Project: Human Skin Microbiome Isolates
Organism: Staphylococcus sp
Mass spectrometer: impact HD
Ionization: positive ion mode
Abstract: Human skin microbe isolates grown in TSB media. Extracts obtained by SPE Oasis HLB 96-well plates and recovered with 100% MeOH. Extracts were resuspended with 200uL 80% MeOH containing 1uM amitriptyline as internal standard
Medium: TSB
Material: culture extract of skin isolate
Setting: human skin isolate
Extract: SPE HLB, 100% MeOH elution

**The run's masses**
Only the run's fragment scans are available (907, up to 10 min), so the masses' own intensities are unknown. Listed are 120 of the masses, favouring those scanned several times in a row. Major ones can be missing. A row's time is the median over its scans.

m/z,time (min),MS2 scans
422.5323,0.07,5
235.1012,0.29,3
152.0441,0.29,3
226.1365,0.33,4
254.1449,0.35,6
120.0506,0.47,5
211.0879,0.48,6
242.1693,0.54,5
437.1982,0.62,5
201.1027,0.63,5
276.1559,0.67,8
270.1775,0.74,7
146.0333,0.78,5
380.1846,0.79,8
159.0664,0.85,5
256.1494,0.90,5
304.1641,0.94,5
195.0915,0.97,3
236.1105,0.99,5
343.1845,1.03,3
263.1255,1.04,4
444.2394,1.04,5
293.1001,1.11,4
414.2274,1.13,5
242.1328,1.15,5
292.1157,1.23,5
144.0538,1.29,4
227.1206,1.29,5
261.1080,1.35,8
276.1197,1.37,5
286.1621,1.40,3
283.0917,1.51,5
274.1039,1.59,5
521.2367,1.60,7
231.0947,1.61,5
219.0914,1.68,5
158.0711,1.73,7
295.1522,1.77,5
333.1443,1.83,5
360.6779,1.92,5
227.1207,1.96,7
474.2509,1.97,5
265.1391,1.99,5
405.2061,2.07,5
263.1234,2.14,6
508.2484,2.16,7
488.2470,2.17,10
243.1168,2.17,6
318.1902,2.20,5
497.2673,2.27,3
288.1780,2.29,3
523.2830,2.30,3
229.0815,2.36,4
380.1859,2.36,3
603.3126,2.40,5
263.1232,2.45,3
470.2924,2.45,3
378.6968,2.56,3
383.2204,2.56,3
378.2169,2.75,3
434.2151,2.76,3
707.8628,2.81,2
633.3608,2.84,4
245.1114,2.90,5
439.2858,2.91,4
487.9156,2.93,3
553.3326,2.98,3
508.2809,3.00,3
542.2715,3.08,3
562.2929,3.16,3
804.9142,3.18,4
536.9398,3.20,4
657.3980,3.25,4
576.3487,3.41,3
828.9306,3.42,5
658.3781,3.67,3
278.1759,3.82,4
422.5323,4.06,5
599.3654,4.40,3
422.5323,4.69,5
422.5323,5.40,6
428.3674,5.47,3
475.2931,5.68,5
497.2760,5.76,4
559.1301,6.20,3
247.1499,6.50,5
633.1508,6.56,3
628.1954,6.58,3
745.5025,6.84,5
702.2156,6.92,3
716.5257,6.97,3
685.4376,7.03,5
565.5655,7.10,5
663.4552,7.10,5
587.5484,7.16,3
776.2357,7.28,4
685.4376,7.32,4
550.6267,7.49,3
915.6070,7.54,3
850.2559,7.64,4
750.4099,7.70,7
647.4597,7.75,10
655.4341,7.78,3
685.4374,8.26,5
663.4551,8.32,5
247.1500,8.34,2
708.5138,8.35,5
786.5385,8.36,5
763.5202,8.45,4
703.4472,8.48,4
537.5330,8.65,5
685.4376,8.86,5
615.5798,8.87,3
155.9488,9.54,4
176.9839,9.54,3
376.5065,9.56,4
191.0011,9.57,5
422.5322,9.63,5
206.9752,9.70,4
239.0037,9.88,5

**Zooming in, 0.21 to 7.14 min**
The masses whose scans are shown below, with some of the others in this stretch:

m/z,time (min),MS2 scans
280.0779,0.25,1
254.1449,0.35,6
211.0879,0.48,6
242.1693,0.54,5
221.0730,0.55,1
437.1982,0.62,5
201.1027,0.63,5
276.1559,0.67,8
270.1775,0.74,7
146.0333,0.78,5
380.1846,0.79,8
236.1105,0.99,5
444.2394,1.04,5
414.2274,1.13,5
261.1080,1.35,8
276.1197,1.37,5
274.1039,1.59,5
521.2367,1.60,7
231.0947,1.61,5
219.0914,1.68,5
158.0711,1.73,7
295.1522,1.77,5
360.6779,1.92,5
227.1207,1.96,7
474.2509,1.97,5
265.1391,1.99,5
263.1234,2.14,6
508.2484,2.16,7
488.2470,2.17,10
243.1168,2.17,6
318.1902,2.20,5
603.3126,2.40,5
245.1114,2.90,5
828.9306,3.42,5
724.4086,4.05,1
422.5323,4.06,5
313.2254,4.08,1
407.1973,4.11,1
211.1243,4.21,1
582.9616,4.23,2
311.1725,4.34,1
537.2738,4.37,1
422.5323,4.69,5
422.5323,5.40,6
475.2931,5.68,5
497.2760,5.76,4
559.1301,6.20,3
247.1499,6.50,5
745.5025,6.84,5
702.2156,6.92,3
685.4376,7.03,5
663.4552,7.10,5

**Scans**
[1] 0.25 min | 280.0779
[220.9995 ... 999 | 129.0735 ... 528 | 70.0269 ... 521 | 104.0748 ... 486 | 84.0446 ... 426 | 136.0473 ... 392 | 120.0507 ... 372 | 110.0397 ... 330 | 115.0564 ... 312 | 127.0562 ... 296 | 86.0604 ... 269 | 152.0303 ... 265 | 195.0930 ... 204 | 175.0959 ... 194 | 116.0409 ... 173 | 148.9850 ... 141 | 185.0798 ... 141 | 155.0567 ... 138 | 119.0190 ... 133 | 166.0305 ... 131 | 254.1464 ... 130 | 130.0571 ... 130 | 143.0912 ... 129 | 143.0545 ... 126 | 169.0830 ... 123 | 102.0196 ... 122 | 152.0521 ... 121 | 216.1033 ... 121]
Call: Small ions: 86.0604 C4H8NO+, 84.0446 C4H6NO+. Possible markers: 84.0446 (glutamate or glutamine fragment). No formula scored well. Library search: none.

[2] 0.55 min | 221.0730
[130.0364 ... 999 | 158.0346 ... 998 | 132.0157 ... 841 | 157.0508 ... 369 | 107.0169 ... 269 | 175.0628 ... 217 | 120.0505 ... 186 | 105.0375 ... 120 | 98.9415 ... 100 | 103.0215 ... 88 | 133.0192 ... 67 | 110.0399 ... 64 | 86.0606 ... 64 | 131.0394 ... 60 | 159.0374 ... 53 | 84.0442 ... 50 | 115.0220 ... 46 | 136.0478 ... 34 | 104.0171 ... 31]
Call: Small ions: 84.0442 C4H6NO+. No formula scored well. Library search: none.

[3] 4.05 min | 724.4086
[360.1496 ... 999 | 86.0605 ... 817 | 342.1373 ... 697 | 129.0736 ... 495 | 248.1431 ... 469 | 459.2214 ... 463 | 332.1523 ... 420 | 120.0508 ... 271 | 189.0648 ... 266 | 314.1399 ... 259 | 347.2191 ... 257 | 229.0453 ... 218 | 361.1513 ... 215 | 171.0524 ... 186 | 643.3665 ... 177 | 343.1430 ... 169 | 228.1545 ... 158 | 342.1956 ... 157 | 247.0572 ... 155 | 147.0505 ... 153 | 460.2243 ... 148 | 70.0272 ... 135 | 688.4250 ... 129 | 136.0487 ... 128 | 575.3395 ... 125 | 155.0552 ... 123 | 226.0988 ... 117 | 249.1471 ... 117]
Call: Small ions: 86.0605 C4H8NO+. No formula scored well. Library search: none.

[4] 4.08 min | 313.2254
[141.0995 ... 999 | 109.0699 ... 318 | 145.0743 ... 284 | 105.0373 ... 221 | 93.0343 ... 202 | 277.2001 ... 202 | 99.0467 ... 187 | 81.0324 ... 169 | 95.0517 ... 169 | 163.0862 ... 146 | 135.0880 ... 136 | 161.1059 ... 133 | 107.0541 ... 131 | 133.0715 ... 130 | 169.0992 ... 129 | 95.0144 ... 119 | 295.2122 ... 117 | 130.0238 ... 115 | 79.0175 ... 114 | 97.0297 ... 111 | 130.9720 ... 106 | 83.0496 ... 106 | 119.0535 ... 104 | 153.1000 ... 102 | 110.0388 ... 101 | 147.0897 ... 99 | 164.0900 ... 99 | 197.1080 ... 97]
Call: Small ions: 83.0496 C5H7O+, 79.0175 C5H3O+. No formula scored well. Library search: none.

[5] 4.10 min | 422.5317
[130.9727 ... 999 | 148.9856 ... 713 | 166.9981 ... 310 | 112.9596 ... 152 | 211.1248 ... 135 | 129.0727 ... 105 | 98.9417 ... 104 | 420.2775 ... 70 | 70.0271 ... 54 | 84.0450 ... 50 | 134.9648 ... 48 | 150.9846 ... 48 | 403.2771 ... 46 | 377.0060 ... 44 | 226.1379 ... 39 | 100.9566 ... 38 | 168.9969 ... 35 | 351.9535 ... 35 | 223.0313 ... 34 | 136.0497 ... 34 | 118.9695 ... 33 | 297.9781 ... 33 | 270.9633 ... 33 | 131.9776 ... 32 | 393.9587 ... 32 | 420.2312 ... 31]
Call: Reads as inorganic or metal-containing ion. (p = 0.80)

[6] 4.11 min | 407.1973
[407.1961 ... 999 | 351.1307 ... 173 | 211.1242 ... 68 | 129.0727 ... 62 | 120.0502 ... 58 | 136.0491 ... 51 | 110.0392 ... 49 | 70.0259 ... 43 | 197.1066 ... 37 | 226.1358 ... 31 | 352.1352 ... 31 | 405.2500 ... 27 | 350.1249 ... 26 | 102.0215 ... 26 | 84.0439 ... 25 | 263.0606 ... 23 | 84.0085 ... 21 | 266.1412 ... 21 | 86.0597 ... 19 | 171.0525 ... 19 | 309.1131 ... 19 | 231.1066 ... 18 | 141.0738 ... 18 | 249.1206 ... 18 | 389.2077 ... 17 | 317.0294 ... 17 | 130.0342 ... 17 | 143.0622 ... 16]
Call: Small ions: 86.0597 C4H8NO+, 84.0439 C4H6NO+, 84.0085 C3H2NO2+. No formula scored well. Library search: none.

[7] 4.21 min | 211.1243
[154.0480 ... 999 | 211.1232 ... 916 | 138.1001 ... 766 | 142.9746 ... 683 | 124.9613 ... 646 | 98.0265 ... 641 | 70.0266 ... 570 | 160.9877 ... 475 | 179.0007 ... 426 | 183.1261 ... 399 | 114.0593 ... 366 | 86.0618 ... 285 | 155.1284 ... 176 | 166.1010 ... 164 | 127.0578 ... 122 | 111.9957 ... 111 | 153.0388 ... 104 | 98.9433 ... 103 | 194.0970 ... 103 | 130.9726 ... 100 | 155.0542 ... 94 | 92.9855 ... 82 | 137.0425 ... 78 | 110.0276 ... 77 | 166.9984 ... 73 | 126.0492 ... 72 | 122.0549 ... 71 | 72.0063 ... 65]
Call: Losses from the precursor: NH3 to 194.0970. No formula scored well. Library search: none.

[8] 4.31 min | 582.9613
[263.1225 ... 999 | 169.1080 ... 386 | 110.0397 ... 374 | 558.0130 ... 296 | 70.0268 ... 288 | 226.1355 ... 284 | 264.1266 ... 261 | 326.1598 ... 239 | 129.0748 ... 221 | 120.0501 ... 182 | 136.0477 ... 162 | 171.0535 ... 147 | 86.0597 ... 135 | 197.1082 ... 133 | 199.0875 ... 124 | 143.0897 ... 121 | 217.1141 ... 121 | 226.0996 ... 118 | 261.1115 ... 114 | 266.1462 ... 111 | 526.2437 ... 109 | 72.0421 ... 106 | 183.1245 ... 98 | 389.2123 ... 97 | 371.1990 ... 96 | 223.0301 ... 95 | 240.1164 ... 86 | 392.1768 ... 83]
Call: Small ions: 169.1080 C7H13N4O+, 86.0597 C4H8NO+. No formula scored well. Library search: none.

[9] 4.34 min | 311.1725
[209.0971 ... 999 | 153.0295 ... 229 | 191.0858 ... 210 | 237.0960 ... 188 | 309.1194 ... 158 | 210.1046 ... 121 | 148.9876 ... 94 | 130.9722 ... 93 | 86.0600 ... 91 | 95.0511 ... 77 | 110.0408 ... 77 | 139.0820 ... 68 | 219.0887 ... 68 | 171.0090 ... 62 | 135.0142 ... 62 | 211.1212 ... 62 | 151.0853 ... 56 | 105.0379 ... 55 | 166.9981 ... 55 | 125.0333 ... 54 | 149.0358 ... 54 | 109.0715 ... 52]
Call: Small ions: 153.0295 C6H5N2O3+, 86.0600 C4H8NO+. No formula scored well. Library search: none.

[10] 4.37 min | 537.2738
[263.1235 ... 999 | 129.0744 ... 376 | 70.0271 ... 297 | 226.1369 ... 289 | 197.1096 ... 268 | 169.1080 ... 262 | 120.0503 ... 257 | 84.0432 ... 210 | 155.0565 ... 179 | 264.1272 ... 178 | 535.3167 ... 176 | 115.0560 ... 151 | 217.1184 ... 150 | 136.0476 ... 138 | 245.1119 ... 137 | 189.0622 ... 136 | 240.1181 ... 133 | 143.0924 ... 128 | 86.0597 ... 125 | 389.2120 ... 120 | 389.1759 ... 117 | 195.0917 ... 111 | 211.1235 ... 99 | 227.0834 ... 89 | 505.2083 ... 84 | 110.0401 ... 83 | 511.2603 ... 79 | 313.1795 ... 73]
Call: Small ions: 169.1080 C7H13N4O+, 143.0924 C5H11N4O+, 86.0597 C4H8NO+. No formula scored well. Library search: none.

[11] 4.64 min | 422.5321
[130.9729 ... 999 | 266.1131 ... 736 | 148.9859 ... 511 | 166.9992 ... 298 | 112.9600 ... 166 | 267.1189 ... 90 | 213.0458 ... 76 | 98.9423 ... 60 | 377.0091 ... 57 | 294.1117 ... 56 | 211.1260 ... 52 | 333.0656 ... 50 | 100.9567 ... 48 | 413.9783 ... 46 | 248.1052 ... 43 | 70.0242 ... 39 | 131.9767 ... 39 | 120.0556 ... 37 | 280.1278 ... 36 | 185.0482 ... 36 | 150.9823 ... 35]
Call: Reads as inorganic or metal-containing ion. This scan alone may not settle the call. (p = 0.78)

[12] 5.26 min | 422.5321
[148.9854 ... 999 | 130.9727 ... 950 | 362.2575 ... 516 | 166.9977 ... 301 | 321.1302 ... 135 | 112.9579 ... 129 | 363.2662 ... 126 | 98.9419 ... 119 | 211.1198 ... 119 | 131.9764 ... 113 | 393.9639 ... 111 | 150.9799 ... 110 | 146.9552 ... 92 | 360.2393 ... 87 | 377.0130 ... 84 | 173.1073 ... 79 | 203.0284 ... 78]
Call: Reads as inorganic or metal-containing ion. This scan alone may not settle the call. (p = 0.78)

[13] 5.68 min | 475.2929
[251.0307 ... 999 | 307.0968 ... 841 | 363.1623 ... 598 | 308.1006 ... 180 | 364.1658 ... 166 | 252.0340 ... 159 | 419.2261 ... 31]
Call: Ion formula probably C26H35N8O+. Another ion of the same compound would help confirm this. Some main peaks are unassigned, so the spectrum may be mixed.

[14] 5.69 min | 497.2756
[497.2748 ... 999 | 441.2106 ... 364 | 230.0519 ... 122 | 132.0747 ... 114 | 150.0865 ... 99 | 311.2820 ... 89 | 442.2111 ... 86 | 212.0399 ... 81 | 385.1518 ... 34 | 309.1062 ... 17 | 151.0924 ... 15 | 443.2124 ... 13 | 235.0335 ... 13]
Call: Ion formula probably C26H34N8NaO+. This scan alone may not settle the call.

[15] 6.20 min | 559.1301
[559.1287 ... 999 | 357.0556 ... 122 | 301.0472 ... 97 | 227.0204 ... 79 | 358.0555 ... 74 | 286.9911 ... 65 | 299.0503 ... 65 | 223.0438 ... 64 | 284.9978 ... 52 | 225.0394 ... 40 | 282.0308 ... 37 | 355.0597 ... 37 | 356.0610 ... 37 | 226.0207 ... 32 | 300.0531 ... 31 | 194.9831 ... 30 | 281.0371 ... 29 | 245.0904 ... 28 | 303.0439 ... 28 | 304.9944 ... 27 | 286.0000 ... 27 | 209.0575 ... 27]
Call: Ion formula probably C26H25ClN6NaO3S+. This scan alone may not settle the call. (p = 0.69).
Peak formulas, by exact mass:
194.9831: C5H4N2NaO3S+
225.0394: C8H11ClN2NaO2+
226.0207: C9H9ClN3S+
286.0000: C9H5N5NaO3S+
559.1287: C26H25ClN6NaO3S+ precursor
Candidates for C26H25ClN6O3S [M+Na]+, with the chance of each:
N#CCCN(C1CCCC1)S(=O)(=O)c1ccc(Nc2ncc3c(n2)-c2ccc(Cl)cc2NC(=O)C3)cc1 0.08
[C-]#[N+]CCN(C1CCCC1)S(=O)(=O)c1ccc(Nc2ncc3c(n2)-c2ccc(Cl)cc2NC(=O)C3)cc1 0.03
other 0.89

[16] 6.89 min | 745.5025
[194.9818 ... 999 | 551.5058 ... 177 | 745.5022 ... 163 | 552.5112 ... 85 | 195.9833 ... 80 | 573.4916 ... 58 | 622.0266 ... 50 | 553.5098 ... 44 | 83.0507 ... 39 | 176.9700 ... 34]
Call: Ion formula probably C40H74O10P+. The call may need more than this one scan. Some main peaks are unassigned, so the spectrum may be mixed.

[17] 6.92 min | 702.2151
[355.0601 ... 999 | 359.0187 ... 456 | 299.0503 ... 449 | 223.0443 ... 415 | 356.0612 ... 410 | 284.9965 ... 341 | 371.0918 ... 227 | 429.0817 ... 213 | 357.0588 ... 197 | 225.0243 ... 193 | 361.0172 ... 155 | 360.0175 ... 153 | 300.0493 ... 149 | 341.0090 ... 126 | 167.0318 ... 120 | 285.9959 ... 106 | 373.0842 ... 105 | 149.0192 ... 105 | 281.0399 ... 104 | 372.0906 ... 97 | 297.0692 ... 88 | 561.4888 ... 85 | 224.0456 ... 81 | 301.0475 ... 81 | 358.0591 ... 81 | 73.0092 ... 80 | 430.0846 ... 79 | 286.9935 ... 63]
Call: Tentative formulas, best first: C32H36N3O15+, score 0.30. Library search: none.

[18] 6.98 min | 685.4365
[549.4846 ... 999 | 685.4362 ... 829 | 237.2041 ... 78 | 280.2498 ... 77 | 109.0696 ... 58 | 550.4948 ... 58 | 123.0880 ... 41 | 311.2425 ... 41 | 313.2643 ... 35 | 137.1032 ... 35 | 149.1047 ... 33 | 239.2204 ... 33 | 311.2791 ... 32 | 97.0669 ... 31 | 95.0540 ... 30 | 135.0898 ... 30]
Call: Ion formula C42H63NaO4P+; adduct and structure open. Another ion of the same compound would help confirm this. Some main peaks are unassigned, so the spectrum may be mixed.

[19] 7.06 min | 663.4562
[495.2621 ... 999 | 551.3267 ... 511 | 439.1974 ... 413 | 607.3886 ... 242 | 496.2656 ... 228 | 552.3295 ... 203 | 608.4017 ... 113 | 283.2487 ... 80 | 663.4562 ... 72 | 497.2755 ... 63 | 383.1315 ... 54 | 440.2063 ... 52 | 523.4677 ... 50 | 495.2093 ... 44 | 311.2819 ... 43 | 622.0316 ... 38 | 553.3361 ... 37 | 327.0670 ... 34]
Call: Ion formula C42H64O4P+; adduct and structure open. This scan alone may not settle the call.

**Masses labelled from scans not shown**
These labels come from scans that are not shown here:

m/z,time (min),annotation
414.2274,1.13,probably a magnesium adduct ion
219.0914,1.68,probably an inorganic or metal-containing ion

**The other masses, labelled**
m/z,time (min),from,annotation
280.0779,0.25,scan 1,no label
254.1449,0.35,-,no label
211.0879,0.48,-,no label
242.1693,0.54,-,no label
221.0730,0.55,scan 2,no label
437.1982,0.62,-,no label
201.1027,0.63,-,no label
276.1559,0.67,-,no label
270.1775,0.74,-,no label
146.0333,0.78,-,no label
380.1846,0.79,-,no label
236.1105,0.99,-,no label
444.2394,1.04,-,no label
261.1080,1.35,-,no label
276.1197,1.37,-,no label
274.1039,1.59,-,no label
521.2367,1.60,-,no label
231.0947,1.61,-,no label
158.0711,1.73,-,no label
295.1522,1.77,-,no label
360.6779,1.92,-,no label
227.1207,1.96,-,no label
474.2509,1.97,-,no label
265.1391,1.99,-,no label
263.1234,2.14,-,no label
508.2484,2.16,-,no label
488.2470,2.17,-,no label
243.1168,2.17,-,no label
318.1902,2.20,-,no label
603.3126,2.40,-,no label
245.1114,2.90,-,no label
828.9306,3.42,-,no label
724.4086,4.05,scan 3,no label
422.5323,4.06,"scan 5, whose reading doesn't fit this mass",no label
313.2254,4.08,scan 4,no label
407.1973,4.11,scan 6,no label
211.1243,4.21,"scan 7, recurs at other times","no label (perhaps background, or a peak's tail)"
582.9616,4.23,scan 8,no label
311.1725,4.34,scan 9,no label
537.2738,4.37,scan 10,no label
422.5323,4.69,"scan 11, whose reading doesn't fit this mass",no label
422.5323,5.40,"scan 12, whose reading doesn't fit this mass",no label
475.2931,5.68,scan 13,tentatively C26H35N8O+ (the spectrum may be mixed)
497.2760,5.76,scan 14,tentatively C26H34N8NaO+
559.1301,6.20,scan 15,tentatively C26H25ClN6NaO3S+
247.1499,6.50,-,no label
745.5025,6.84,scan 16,tentatively C40H74O10P+ (the spectrum may be mixed)
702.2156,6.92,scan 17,no label
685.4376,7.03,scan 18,probably C42H63NaO4P+ (the spectrum may be mixed)
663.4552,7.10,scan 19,probably C42H64O4P+